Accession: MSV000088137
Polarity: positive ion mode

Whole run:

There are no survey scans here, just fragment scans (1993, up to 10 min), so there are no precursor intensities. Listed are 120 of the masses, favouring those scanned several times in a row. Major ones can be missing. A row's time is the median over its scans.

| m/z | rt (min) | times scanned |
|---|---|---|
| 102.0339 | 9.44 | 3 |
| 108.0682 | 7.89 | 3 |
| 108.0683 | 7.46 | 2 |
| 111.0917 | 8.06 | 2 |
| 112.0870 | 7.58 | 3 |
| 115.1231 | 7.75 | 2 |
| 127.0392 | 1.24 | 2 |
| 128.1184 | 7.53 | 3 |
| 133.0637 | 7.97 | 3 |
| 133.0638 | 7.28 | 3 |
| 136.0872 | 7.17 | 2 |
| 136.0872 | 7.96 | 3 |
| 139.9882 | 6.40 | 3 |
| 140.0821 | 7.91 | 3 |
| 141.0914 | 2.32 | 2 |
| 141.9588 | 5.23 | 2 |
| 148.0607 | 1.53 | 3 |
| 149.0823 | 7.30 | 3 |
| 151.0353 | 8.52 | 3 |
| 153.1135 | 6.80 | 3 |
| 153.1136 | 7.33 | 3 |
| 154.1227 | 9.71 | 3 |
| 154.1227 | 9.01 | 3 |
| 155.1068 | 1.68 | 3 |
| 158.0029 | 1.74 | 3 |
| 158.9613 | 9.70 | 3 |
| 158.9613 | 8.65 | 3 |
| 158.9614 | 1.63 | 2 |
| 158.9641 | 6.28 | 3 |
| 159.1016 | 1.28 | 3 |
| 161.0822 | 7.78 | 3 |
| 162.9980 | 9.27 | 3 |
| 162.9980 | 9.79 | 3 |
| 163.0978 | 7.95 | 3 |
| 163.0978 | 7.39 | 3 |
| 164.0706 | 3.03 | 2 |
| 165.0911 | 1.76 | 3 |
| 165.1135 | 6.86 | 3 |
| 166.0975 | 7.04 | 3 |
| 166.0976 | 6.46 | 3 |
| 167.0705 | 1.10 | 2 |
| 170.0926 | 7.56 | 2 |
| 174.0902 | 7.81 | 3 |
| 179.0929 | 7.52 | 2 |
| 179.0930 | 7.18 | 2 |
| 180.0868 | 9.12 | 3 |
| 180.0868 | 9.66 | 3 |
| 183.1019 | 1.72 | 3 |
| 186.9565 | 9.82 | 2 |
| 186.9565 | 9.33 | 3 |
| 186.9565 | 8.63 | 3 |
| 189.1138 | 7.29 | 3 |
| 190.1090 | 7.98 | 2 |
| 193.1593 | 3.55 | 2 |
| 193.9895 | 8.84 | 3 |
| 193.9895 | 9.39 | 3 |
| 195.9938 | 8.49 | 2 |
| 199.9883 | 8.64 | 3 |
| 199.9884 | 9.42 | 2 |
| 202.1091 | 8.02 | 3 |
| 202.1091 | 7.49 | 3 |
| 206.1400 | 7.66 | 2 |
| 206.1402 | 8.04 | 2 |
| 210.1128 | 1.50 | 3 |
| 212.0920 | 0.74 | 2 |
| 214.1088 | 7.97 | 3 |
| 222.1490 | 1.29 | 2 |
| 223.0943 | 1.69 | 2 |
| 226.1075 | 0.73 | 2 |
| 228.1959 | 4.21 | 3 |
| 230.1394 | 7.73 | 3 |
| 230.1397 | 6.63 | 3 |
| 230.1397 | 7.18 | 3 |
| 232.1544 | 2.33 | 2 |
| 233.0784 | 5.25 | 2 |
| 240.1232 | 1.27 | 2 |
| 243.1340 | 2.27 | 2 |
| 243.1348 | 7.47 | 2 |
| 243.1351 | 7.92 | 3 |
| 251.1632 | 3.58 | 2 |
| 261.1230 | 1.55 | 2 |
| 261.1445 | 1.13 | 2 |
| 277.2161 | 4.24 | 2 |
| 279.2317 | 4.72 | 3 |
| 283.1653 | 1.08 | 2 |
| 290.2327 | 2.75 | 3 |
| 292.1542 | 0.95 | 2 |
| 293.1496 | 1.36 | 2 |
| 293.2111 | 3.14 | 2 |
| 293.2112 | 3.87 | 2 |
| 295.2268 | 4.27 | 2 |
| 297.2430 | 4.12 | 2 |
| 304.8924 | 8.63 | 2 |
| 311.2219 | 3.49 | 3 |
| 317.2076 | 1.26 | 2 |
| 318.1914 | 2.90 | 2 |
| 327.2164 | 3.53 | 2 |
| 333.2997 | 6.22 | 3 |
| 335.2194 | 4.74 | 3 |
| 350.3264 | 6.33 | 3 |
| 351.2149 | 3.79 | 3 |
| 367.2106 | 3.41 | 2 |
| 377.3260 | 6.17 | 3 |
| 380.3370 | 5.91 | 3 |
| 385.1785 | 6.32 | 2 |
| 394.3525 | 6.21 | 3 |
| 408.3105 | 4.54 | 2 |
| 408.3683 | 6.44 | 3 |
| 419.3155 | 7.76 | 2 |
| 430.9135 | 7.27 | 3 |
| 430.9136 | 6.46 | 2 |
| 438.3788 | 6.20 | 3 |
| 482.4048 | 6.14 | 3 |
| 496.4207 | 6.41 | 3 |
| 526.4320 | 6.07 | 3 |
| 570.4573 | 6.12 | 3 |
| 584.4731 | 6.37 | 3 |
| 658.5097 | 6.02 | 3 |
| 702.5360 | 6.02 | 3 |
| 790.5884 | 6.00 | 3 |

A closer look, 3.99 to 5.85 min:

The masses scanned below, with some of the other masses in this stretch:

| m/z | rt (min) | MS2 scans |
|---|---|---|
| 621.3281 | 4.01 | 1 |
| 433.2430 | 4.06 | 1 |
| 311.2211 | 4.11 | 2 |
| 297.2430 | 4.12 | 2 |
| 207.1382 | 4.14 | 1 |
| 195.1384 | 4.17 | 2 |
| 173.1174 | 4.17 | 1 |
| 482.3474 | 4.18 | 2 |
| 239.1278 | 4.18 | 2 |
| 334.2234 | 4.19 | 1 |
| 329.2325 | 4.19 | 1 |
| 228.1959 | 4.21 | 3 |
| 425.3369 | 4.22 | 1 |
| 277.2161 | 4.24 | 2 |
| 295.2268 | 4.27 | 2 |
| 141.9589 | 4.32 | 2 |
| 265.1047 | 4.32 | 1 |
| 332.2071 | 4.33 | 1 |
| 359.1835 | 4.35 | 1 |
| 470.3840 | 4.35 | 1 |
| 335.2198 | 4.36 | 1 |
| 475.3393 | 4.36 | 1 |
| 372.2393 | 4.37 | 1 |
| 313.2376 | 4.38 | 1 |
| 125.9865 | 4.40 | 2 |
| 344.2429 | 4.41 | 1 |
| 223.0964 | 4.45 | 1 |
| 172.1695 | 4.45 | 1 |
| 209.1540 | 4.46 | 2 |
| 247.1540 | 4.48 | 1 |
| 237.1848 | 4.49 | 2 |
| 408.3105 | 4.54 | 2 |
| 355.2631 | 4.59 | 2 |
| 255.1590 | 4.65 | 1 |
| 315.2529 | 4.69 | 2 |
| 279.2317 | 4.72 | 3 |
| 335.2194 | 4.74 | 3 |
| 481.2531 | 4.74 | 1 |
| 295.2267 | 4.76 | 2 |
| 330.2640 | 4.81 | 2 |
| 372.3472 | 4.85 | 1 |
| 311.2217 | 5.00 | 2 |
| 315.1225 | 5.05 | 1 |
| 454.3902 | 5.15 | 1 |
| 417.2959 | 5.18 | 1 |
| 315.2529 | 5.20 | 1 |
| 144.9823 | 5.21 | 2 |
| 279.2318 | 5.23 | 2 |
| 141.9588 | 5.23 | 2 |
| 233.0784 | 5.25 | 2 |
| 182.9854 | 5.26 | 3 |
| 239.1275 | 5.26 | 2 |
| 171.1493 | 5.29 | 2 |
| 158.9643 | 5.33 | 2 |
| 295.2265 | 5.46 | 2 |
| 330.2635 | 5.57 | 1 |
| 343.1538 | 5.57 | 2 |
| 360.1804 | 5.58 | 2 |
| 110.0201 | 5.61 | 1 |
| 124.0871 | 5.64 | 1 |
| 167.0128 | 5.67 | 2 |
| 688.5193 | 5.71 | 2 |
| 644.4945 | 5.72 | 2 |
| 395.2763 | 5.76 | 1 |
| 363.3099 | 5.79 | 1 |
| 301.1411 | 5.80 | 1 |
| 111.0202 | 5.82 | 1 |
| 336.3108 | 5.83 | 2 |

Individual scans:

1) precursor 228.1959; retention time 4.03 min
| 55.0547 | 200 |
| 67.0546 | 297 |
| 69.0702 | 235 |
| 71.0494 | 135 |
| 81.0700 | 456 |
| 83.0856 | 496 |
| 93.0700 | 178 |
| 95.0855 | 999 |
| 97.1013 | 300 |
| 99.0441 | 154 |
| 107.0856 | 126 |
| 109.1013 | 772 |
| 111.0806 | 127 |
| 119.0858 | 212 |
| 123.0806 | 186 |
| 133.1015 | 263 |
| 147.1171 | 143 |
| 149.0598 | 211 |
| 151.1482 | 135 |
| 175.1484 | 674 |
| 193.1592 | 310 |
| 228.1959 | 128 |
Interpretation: The ion is C13H26NO2+.
Peaks: 55.0547 C4H7+; 67.0546 C5H7+; 69.0702 C5H9+; 71.0494 C4H7O+; 81.0700 C6H9+; 83.0856 C6H11+; 93.0700 C7H9+; 95.0855 C7H11+; 97.1013 C7H13+; 99.0441 C5H7O2+; 107.0856 C8H11+; 109.1013 C8H13+; 111.0806 C7H11O+; 119.0858 C9H11+; 123.0806 C8H11O+; 133.1015 C10H13+; 147.1171 C11H15+; 151.1482 C11H19+; 175.1484 C13H19+; 193.1592 C13H21O+; 228.1959 C13H26NO2+ (precursor)

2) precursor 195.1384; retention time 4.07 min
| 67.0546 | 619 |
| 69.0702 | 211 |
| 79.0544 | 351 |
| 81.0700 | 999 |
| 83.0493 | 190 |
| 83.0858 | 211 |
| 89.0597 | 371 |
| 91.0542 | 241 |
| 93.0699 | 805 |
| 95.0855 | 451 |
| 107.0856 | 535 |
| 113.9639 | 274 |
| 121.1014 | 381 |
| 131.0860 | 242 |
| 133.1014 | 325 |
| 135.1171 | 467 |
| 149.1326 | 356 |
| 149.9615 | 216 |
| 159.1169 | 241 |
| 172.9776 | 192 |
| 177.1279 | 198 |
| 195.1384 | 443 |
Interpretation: The ion is C12H19O2+.
Peaks: 67.0546 C5H7+; 69.0702 C5H9+; 79.0544 C6H7+; 81.0700 C6H9+; 83.0493 C5H7O+; 83.0858 C6H11+; 91.0542 C7H7+; 93.0699 C7H9+; 95.0855 C7H11+; 107.0856 C8H11+; 121.1014 C9H13+; 131.0860 C10H11+; 133.1014 C10H13+; 135.1171 C10H15+; 149.1326 C11H17+; 159.1169 C12H15+; 177.1279 C12H17O+; 195.1384 C12H19O2+ (precursor)

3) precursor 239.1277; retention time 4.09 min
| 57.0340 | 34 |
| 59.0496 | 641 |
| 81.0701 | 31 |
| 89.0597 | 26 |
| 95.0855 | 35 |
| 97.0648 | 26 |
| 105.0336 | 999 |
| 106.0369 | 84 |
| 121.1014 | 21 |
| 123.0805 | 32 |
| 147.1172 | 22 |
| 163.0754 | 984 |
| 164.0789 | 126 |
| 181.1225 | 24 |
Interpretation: Ion C13H19O4+, likely [M+H]+ of C13H18O4; structure open. Class: Benzene and substituted derivatives.
Peaks: 59.0496 C3H7O+; 105.0336 C7H5O+; 163.0754 C10H11O2+
Structure candidates for C13H18O4 [M+H]+, most likely first: 1-(2-hydroxypropoxy)propan-2-yl benzoate, CC(O)COCC(C)OC(=O)c1ccccc1: 0.10; something else: 0.90

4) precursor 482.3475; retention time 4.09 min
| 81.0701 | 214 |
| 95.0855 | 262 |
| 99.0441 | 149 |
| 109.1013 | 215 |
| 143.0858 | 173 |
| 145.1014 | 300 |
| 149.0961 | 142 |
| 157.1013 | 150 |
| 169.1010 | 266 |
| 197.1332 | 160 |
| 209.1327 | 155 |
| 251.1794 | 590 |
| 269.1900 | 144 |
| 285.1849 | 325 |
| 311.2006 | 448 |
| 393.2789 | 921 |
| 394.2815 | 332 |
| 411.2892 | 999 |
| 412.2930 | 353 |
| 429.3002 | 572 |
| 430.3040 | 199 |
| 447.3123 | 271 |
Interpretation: Ion C27H48NO6+, likely [M+NH4]+ of C27H44O6; structure open.
Peaks: 81.0701 C6H9+; 95.0855 C7H11+; 99.0441 C5H7O2+; 109.1013 C8H13+; 143.0858 C11H11+; 145.1014 C11H13+; 149.0961 C10H13O+; 157.1013 C12H13+; 169.1010 C13H13+; 197.1332 C15H17+; 209.1327 C16H17+; 251.1794 C19H23+; 393.2789 C27H37O2+; 411.2892 C27H39O3+; 429.3002 C27H41O4+; 447.3123 C27H43O5+

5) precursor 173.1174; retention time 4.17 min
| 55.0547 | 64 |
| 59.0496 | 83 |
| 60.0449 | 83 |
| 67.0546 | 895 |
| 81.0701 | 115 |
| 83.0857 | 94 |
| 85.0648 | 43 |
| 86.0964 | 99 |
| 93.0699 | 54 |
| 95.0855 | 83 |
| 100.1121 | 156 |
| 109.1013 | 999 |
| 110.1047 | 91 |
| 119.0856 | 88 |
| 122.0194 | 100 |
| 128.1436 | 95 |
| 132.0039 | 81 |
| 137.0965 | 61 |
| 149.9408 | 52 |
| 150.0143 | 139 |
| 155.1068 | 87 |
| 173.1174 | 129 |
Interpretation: Ion C9H17O3+, likely [M+H]+ of C9H16O3; structure open.
Peaks: 55.0547 C4H7+; 59.0496 C3H7O+; 67.0546 C5H7+; 81.0701 C6H9+; 83.0857 C6H11+; 85.0648 C5H9O+; 93.0699 C7H9+; 95.0855 C7H11+; 109.1013 C8H13+; 119.0856 C9H11+; 137.0965 C9H13O+; 155.1068 C9H15O2+; 173.1174 C9H17O3+ (precursor)

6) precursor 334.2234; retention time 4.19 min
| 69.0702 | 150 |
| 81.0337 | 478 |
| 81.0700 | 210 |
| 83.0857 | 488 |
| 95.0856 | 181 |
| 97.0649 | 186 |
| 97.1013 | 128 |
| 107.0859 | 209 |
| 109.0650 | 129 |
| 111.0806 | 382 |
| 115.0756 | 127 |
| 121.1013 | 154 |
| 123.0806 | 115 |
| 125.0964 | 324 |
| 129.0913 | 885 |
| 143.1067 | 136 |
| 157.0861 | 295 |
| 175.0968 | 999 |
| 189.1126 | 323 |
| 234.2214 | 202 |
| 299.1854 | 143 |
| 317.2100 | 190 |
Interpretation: Ion C16H32NO6+, likely [M+NH4]+ of C16H28O6; structure open.
Peaks: 69.0702 C5H9+; 81.0337 C5H5O+; 81.0700 C6H9+; 83.0857 C6H11+; 95.0856 C7H11+; 97.0649 C6H9O+; 97.1013 C7H13+; 107.0859 C8H11+; 109.0650 C7H9O+; 111.0806 C7H11O+; 115.0756 C6H11O2+; 121.1013 C9H13+; 123.0806 C8H11O+; 125.0964 C8H13O+; 129.0913 C7H13O2+; 143.1067 C8H15O2+; 157.0861 C8H13O3+; 175.0968 C8H15O4+; 189.1126 C9H17O4+; 299.1854 C16H27O5+

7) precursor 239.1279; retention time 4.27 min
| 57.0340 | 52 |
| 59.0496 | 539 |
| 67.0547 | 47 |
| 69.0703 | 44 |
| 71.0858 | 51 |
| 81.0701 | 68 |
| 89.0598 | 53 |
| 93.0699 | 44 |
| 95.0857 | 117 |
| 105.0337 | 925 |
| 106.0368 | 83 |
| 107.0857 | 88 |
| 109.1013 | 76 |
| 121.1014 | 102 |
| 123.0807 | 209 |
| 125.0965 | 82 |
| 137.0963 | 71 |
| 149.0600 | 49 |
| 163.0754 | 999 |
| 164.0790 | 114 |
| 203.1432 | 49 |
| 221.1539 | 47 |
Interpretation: Ion C13H19O4+, likely [M+H]+ of C13H18O4; structure open. Class: Benzene and substituted derivatives.
Peaks: 57.0340 C3H5O+; 59.0496 C3H7O+; 67.0547 C5H7+; 69.0703 C5H9+; 71.0858 C5H11+; 81.0701 C6H9+; 89.0598 C4H9O2+; 93.0699 C7H9+; 95.0857 C7H11+; 105.0337 C7H5O+; 107.0857 C8H11+; 109.1013 C8H13+; 121.1014 C9H13+; 123.0807 C8H11O+; 125.0965 C8H13O+; 137.0963 C9H13O+; 149.0600 C9H9O2+; 163.0754 C10H11O2+
Structure candidates for C13H18O4 [M+H]+, most likely first: 1-(2-hydroxypropoxy)propan-2-yl benzoate, CC(O)COCC(C)OC(=O)c1ccccc1: 0.10; something else: 0.90

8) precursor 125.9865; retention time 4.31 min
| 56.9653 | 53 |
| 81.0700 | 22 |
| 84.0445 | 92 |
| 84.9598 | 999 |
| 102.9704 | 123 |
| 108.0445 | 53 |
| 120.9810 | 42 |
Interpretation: Reads as calcium adduct ion (CaC3H4NO2+).

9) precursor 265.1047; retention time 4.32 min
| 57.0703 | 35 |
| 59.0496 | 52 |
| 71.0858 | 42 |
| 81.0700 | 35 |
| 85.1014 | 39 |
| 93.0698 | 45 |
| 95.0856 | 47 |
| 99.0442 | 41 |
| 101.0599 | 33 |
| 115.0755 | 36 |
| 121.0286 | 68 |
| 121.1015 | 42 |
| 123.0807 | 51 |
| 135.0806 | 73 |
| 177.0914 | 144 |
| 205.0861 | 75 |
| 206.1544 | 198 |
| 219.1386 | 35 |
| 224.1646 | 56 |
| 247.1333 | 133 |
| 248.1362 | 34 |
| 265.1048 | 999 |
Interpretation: Small ions: 135.0806 C9H11O+, 123.0807 C8H11O+, 121.1015 C9H13+, 115.0755 C6H11O2+, 101.0599 C5H9O2+, 99.0442 C5H7O2+, 95.0856 C7H11+, 93.0698 C7H9+, 85.1014 C6H13+, 81.0700 C6H9+, 71.0858 C5H11+, 59.0496 C3H7O+, 57.0703 C4H9+.

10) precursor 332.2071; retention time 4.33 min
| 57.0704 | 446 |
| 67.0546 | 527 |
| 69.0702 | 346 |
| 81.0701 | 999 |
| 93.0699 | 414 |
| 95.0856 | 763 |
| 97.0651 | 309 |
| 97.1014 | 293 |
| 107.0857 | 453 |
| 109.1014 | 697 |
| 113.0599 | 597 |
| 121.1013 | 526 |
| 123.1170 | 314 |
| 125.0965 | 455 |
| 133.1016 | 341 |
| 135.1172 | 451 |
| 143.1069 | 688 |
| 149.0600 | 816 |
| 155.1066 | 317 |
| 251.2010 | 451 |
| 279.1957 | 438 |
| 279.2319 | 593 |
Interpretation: Best ion formula, uncertain: C16H30NO6+. The call may need more than this one scan.
Peaks: 57.0704 C4H9+; 67.0546 C5H7+; 69.0702 C5H9+; 81.0701 C6H9+; 93.0699 C7H9+; 95.0856 C7H11+; 97.0651 C6H9O+; 97.1014 C7H13+; 107.0857 C8H11+; 109.1014 C8H13+; 113.0599 C6H9O2+; 121.1013 C9H13+; 123.1170 C9H15+; 125.0965 C8H13O+; 133.1016 C10H13+; 135.1172 C10H15+; 143.1069 C8H15O2+; 149.0600 C9H9O2+; 155.1066 C9H15O2+

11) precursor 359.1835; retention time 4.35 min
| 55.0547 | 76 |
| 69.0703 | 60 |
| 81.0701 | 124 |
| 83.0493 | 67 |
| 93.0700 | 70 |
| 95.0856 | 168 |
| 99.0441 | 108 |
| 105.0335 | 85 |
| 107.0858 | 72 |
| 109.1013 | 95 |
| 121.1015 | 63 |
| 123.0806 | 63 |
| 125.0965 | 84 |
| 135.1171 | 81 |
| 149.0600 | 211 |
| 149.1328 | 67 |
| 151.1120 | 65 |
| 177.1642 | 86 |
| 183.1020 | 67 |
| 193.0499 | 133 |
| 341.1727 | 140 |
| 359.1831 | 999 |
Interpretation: Best ion formula, uncertain: C19H28NaO5+.
Peaks: 55.0547 C4H7+; 69.0703 C5H9+; 81.0701 C6H9+; 83.0493 C5H7O+; 93.0700 C7H9+; 95.0856 C7H11+; 99.0441 C5H7O2+; 105.0335 C7H5O+; 107.0858 C8H11+; 109.1013 C8H13+; 121.1015 C9H13+; 123.0806 C8H11O+; 125.0965 C8H13O+; 135.1171 C10H15+; 149.0600 C9H9O2+; 149.1328 C11H17+; 151.1120 C10H15O+; 177.1642 C13H21+; 183.1020 C10H15O3+; 193.0499 C10H9O4+; 341.1727 C19H26NaO4+; 359.1831 C19H28NaO5+ (precursor)

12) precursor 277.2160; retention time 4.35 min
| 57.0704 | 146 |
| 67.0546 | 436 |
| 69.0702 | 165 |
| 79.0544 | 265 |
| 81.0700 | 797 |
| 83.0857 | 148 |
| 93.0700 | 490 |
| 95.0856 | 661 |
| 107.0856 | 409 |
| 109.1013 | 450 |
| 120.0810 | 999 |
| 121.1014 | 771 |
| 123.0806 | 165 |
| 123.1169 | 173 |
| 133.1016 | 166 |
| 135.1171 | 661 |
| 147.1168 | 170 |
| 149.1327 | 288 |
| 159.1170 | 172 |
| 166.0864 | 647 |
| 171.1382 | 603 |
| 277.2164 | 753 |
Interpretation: Small ions: 171.1382 C10H19O2+, 159.1170 C12H15+, 149.1327 C11H17+, 147.1168 C11H15+, 135.1171 C10H15+, 133.1016 C10H13+, 123.1169 C9H15+, 123.0806 C8H11O+, 121.1014 C9H13+, 109.1013 C8H13+, 107.0856 C8H11+, 95.0856 C7H11+, 93.0700 C7H9+, 83.0857 C6H11+, 81.0700 C6H9+, 79.0544 C6H7+, 69.0702 C5H9+, 67.0546 C5H7+, 57.0704 C4H9+.

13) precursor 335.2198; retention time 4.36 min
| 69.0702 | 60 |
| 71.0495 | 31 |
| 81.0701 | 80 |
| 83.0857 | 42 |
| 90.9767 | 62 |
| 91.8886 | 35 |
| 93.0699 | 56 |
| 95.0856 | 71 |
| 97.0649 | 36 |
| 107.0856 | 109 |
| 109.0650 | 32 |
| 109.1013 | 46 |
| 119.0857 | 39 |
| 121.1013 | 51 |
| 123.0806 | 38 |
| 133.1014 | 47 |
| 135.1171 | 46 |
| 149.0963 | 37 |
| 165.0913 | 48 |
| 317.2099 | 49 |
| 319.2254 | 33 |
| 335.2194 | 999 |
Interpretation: Best ion formula, uncertain: C18H32NaO4+. Another ion of the same compound would help confirm this.
Peaks: 69.0702 C5H9+; 71.0495 C4H7O+; 81.0701 C6H9+; 83.0857 C6H11+; 93.0699 C7H9+; 95.0856 C7H11+; 97.0649 C6H9O+; 107.0856 C8H11+; 109.0650 C7H9O+; 109.1013 C8H13+; 119.0857 C9H11+; 121.1013 C9H13+; 123.0806 C8H11O+; 133.1014 C10H13+; 135.1171 C10H15+; 149.0963 C10H13O+; 165.0913 C10H13O2+; 317.2099 C18H30NaO3+; 335.2194 C18H32NaO4+ (precursor)

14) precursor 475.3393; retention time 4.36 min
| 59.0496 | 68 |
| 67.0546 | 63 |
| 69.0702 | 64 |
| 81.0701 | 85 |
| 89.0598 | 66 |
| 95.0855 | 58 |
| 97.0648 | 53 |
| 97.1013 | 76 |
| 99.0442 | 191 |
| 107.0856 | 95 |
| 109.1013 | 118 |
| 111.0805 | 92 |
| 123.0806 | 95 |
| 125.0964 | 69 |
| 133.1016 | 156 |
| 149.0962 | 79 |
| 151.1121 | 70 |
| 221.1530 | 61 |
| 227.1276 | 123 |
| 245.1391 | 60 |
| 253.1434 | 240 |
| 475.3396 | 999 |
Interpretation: Best ion formula, uncertain: C27H48NaO5+. This scan alone may not settle the call.
Peaks: 59.0496 C3H7O+; 67.0546 C5H7+; 69.0702 C5H9+; 81.0701 C6H9+; 95.0855 C7H11+; 97.0648 C6H9O+; 97.1013 C7H13+; 99.0442 C5H7O2+; 107.0856 C8H11+; 109.1013 C8H13+; 111.0805 C7H11O+; 123.0806 C8H11O+; 125.0964 C8H13O+; 133.1016 C10H13+; 149.0962 C10H13O+; 151.1121 C10H15O+; 221.1530 C14H21O2+; 227.1276 C12H19O4+; 245.1391 C12H21O5+; 253.1434 C14H21O4+; 475.3396 C27H48NaO5+ (precursor)

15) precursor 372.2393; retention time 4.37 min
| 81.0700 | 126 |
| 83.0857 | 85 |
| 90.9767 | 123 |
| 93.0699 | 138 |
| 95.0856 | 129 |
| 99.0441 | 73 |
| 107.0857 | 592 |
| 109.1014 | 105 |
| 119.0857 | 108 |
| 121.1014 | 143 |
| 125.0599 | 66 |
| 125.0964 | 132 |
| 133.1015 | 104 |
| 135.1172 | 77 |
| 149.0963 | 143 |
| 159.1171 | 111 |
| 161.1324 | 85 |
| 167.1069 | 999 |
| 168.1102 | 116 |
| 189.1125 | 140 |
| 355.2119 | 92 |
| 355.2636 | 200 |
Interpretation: Ion C19H34NO6+, likely [M+NH4]+ of C19H30O6; structure open.
Peaks: 81.0700 C6H9+; 83.0857 C6H11+; 93.0699 C7H9+; 95.0856 C7H11+; 99.0441 C5H7O2+; 107.0857 C8H11+; 109.1014 C8H13+; 119.0857 C9H11+; 121.1014 C9H13+; 125.0599 C7H9O2+; 125.0964 C8H13O+; 133.1015 C10H13+; 135.1172 C10H15+; 149.0963 C10H13O+; 159.1171 C12H15+; 161.1324 C12H17+; 167.1069 C10H15O2+; 189.1125 C9H17O4+; 355.2119 C19H31O6+

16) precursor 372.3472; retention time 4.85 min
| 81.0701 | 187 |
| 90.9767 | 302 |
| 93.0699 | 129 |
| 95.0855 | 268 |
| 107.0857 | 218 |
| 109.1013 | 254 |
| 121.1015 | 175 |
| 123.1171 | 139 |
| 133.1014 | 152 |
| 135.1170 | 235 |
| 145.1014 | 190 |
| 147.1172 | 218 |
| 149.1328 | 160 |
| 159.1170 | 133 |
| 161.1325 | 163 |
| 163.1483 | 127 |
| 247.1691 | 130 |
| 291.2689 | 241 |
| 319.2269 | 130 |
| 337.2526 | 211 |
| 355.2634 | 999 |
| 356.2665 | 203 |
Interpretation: Best ion formula, uncertain: C22H46NO3+. The call may need more than this one scan.
Peaks: 81.0701 C6H9+; 93.0699 C7H9+; 95.0855 C7H11+; 107.0857 C8H11+; 109.1013 C8H13+; 121.1015 C9H13+; 123.1171 C9H15+; 133.1014 C10H13+; 135.1170 C10H15+; 145.1014 C11H13+; 147.1172 C11H15+; 149.1328 C11H17+; 159.1170 C12H15+; 161.1325 C12H17+; 163.1483 C12H19+; 291.2689 C20H35O+

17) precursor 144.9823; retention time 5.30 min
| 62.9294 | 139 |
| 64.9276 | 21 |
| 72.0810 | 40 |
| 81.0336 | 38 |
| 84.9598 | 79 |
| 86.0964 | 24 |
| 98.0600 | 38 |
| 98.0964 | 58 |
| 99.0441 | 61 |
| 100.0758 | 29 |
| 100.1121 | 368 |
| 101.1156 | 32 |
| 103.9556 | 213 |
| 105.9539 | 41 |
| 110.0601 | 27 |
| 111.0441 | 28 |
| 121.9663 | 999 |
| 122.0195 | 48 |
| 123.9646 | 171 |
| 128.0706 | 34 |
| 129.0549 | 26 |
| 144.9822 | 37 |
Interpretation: Reads as inorganic or metal-containing ion. This scan alone may not settle the call.

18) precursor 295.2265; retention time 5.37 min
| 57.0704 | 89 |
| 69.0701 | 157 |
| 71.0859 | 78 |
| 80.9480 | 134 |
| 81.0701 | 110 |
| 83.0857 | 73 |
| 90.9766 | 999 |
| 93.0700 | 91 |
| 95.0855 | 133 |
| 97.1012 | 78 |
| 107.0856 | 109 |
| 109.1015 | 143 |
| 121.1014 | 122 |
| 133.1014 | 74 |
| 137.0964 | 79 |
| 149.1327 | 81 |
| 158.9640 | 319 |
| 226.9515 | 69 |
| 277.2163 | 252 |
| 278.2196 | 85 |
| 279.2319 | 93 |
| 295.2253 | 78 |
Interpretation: Ion C18H31O3+, likely [M+H]+ of C18H30O3; structure open. Much of the strong signal is not assigned to this ion.

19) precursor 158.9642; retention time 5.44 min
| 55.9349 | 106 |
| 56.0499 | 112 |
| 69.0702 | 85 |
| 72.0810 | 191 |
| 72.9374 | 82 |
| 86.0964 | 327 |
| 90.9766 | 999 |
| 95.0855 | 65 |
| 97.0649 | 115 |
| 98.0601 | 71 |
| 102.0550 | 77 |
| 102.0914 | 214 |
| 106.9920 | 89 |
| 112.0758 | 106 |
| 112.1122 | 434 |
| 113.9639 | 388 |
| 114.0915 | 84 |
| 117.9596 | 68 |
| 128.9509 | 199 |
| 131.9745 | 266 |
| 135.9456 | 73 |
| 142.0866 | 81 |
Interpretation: Reads as salt cluster ion. This scan alone may not settle the call.

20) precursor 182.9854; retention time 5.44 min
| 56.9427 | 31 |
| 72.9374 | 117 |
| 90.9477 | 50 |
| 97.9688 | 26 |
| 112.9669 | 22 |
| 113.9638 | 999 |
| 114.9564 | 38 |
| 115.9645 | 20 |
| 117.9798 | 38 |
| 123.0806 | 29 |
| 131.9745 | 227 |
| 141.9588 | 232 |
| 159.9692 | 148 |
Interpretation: Reads as inorganic or metal-containing ion.

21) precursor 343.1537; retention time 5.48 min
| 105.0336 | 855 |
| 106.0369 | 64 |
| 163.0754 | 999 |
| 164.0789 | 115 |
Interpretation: [M+H]+ of C20H22O5; best candidate, uncertain: Di(propylene glycol) dibenzoate, CC(COCC(C)OC(=O)c1ccccc1)OC(=O)c1ccccc1.
Peaks: 105.0336 C7H5O+; 163.0754 C10H11O2+
Structure candidates for C20H22O5 [M+H]+, most likely first: Di(propylene glycol) dibenzoate, CC(COCC(C)OC(=O)c1ccccc1)OC(=O)c1ccccc1: 0.61; 2-(2-benzoyloxypropoxy)propyl benzoate, CC(COC(=O)c1ccccc1)OCC(C)OC(=O)c1ccccc1: 0.11; 3-(3-benzoyloxypropoxy)propyl benzoate, O=C(OCCCOCCCOC(=O)c1ccccc1)c1ccccc1: 0.10; 2-(1-benzoyloxypropan-2-yloxy)propyl benzoate, CC(COC(=O)c1ccccc1)OC(C)COC(=O)c1ccccc1: 0.09; something else: 0.09

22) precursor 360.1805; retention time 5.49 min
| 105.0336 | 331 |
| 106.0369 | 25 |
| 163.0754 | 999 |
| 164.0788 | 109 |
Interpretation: Comes out with scan 21, and together they fit one molecule, C20H22O5, as [M+H]+ there and [M+NH4]+ here. [M+NH4]+ of C20H22O5; best candidate, uncertain: Di(propylene glycol) dibenzoate, CC(COCC(C)OC(=O)c1ccccc1)OC(=O)c1ccccc1. Class: Benzene and substituted derivatives.
Peaks: 105.0336 C7H5O+; 163.0754 C10H11O2+
Structure candidates for C20H22O5 [M+NH4]+, most likely first: Di(propylene glycol) dibenzoate, CC(COCC(C)OC(=O)c1ccccc1)OC(=O)c1ccccc1: 0.63; 2-(2-benzoyloxypropoxy)propyl benzoate, CC(COC(=O)c1ccccc1)OCC(C)OC(=O)c1ccccc1: 0.14; 2-(1-benzoyloxypropan-2-yloxy)propyl benzoate, CC(COC(=O)c1ccccc1)OC(C)COC(=O)c1ccccc1: 0.06; 3-(3-benzoyloxypropoxy)propyl benzoate, O=C(OCCCOCCCOC(=O)c1ccccc1)c1ccccc1: 0.04; something else: 0.13

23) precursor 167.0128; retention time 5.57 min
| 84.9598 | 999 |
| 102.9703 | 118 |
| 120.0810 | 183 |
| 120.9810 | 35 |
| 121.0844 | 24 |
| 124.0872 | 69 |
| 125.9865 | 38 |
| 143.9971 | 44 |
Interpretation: Reads as calcium adduct ion (CaC5H7N2O2+).

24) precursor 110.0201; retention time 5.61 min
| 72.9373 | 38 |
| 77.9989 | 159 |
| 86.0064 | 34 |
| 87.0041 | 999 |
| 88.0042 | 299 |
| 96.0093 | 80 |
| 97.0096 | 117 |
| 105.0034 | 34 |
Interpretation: Reads as inorganic or metal-containing ion.

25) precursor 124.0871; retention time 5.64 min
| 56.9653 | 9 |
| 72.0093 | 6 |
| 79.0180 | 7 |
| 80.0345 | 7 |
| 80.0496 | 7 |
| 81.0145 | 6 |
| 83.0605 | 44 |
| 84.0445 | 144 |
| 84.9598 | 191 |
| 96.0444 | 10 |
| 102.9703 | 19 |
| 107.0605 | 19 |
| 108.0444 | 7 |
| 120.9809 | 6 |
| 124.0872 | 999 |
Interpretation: Best ion formula, uncertain: C6H10N3+. The call may need more than this one scan.

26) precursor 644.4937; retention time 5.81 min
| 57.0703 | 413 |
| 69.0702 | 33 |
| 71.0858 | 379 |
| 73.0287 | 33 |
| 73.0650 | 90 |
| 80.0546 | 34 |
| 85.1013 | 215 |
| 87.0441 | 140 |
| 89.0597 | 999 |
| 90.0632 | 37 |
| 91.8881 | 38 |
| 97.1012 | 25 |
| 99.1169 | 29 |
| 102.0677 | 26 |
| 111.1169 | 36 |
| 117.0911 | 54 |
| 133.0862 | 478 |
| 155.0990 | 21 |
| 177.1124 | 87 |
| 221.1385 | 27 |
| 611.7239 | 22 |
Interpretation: Tentatively CCCCCCCCCCCCOCCOCCOCCOCCOCCOCCOCCOCCOCCOCCO or a related isomer (C32H66O11, [M+NH4]+). Class: Organooxygen compounds.
Peaks: 57.0703 C4H9+; 71.0858 C5H11+; 73.0650 C4H9O+; 85.1013 C6H13+; 87.0441 C4H7O2+; 89.0597 C4H9O2+; 117.0911 C6H13O2+; 133.0862 C6H13O3+; 177.1124 C8H17O4+

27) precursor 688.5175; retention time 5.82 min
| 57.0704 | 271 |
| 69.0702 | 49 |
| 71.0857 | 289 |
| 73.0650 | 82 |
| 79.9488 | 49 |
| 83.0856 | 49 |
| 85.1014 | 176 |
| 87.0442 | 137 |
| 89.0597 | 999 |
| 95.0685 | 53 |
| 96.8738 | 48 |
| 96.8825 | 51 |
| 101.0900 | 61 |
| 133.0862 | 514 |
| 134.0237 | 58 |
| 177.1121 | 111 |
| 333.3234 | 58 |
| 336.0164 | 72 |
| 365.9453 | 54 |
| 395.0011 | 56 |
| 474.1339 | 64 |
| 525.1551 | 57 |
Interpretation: Tentatively CCCCCCCCCCCCOCCOCCOCCOCCOCCOCCOCCOCCOCCOCCOCCO or a related isomer (C34H70O12, [M+NH4]+). Class: Organooxygen compounds.
Peaks: 57.0704 C4H9+; 69.0702 C5H9+; 71.0857 C5H11+; 73.0650 C4H9O+; 83.0856 C6H11+; 85.1014 C6H13+; 87.0442 C4H7O2+; 89.0597 C4H9O2+; 133.0862 C6H13O3+; 177.1121 C8H17O4+

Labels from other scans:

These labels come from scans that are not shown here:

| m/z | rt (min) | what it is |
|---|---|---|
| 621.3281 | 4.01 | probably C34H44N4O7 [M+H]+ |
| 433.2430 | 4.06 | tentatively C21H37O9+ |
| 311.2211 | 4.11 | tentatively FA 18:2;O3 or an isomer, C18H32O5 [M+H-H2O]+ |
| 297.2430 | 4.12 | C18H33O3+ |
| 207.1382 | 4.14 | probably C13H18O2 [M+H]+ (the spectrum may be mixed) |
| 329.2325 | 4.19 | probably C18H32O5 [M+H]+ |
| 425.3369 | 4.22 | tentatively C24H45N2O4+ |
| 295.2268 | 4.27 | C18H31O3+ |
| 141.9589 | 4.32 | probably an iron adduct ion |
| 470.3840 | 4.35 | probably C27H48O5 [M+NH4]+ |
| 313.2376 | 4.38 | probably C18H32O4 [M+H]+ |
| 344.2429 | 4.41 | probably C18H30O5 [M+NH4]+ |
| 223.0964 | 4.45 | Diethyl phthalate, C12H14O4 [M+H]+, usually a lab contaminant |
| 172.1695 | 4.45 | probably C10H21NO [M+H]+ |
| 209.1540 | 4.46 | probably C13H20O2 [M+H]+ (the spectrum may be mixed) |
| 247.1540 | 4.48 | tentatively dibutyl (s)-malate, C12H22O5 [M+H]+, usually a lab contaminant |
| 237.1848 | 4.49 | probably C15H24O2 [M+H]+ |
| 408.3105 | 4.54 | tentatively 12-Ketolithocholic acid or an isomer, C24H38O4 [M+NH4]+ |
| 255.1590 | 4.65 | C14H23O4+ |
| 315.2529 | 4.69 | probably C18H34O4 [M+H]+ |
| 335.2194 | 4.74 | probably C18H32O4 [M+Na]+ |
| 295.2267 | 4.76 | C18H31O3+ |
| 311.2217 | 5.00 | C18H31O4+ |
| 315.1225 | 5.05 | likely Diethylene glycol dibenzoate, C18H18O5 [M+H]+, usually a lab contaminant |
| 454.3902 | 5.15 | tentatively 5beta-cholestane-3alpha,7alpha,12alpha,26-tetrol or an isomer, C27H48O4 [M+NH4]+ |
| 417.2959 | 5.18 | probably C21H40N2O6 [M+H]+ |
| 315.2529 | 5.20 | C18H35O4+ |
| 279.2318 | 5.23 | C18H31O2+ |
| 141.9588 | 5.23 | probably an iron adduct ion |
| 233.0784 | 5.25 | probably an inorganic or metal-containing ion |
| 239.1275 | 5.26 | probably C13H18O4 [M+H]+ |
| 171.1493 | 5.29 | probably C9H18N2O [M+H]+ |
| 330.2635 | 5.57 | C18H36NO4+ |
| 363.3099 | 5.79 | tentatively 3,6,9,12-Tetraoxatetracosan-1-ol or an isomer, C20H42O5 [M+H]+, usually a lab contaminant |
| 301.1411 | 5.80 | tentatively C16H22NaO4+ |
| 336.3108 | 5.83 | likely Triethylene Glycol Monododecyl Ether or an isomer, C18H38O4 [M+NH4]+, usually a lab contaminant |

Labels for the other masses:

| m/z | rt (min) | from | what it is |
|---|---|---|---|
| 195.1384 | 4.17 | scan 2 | C12H19O2+ |
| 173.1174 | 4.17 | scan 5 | probably C9H16O3 [M+H]+ |
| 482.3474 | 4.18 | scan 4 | probably C27H44O6 [M+NH4]+ |
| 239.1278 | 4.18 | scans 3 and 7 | probably C13H18O4 [M+H]+ |
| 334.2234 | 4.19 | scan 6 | probably C16H28O6 [M+NH4]+ |
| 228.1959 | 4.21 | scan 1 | C13H26NO2+ |
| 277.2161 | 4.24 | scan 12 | unknown |
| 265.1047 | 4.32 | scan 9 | unknown |
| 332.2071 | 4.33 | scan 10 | tentatively C16H30NO6+ |
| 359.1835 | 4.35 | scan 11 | tentatively C19H28NaO5+ |
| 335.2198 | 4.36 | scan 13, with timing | probably [M+Na]+ of the molecule that gives 313.2376 (C18H32O4) |
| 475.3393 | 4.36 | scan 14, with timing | probably [M+Na]+ of the molecule that gives 470.3840 (C27H48O5) |
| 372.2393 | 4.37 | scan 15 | probably C19H30O6 [M+NH4]+ |
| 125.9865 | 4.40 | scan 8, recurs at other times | probably a calcium adduct ion (perhaps background, or a peak's tail) |
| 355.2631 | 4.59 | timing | probably [M+H-2H2O]+ of the molecule that gives 408.3105 (tentatively 12-Ketolithocholic acid or an isomer) |
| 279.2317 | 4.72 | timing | probably [M+H-2H2O]+ of the molecule that gives 315.2529 (C18H34O4) |
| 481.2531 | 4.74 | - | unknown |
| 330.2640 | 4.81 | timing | probably [M+NH4]+ of the molecule that gives 335.2194 (C18H32O4) |
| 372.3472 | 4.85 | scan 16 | tentatively C22H46NO3+ |
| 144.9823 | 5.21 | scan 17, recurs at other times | probably an inorganic or metal-containing ion (perhaps background, or a peak's tail) |
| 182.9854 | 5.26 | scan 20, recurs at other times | probably an inorganic or metal-containing ion (perhaps background, or a peak's tail) |
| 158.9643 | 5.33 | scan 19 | probably a salt cluster ion |
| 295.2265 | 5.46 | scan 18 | probably C18H30O3 [M+H]+ (the spectrum may be mixed) |
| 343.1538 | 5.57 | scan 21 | tentatively Di(propylene glycol) dibenzoate, C20H22O5 [M+H]+, usually a lab contaminant |
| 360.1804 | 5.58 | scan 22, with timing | probably [M+NH4]+ of the molecule that gives 343.1538 (tentatively Di(propylene glycol) dibenzoate), usually a lab contaminant |
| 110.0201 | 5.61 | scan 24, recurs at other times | probably an inorganic or metal-containing ion (perhaps background, or a peak's tail) |
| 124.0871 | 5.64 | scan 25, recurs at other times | tentatively C6H10N3+ (perhaps background, or a peak's tail) |
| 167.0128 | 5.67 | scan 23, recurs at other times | probably a calcium adduct ion (perhaps background, or a peak's tail) |
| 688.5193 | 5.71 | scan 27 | tentatively CCCCCCCCCCCCOCCOCCOCCOCCOCCOCCOCCOCCOCCOCCOCCO or an isomer, C34H70O12 [M+NH4]+, usually a lab contaminant |
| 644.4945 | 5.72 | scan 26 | tentatively CCCCCCCCCCCCOCCOCCOCCOCCOCCOCCOCCOCCOCCOCCO or an isomer, C32H66O11 [M+NH4]+, usually a lab contaminant |
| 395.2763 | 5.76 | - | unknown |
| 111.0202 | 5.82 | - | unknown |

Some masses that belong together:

- At 4.35 min, 2 masses probably come from one molecule, C27H48O5: 470.3840 [M+NH4]+ and 475.3393 [M+Na]+.
- At 4.38 min, 2 masses probably come from one molecule, C18H32O4: 313.2376 [M+H]+ and 335.2198 [M+Na]+.
- At 4.54 min, 2 masses probably come from one molecule, tentatively 12-Ketolithocholic acid or an isomer (C24H38O4): 408.3105 [M+NH4]+ and 355.2631 [M+H-2H2O]+.
- At 4.69 min, 2 masses probably come from one molecule, C18H34O4: 315.2529 [M+H]+ and 279.2317 [M+H-2H2O]+.
- At 4.74 min, 2 masses probably come from one molecule, C18H32O4: 335.2194 [M+Na]+ and 330.2640 [M+NH4]+.
- At 5.57 min, 2 masses probably come from one molecule, tentatively Di(propylene glycol) dibenzoate (C20H22O5), usually a lab contaminant: 343.1538 [M+H]+ and 360.1804 [M+NH4]+.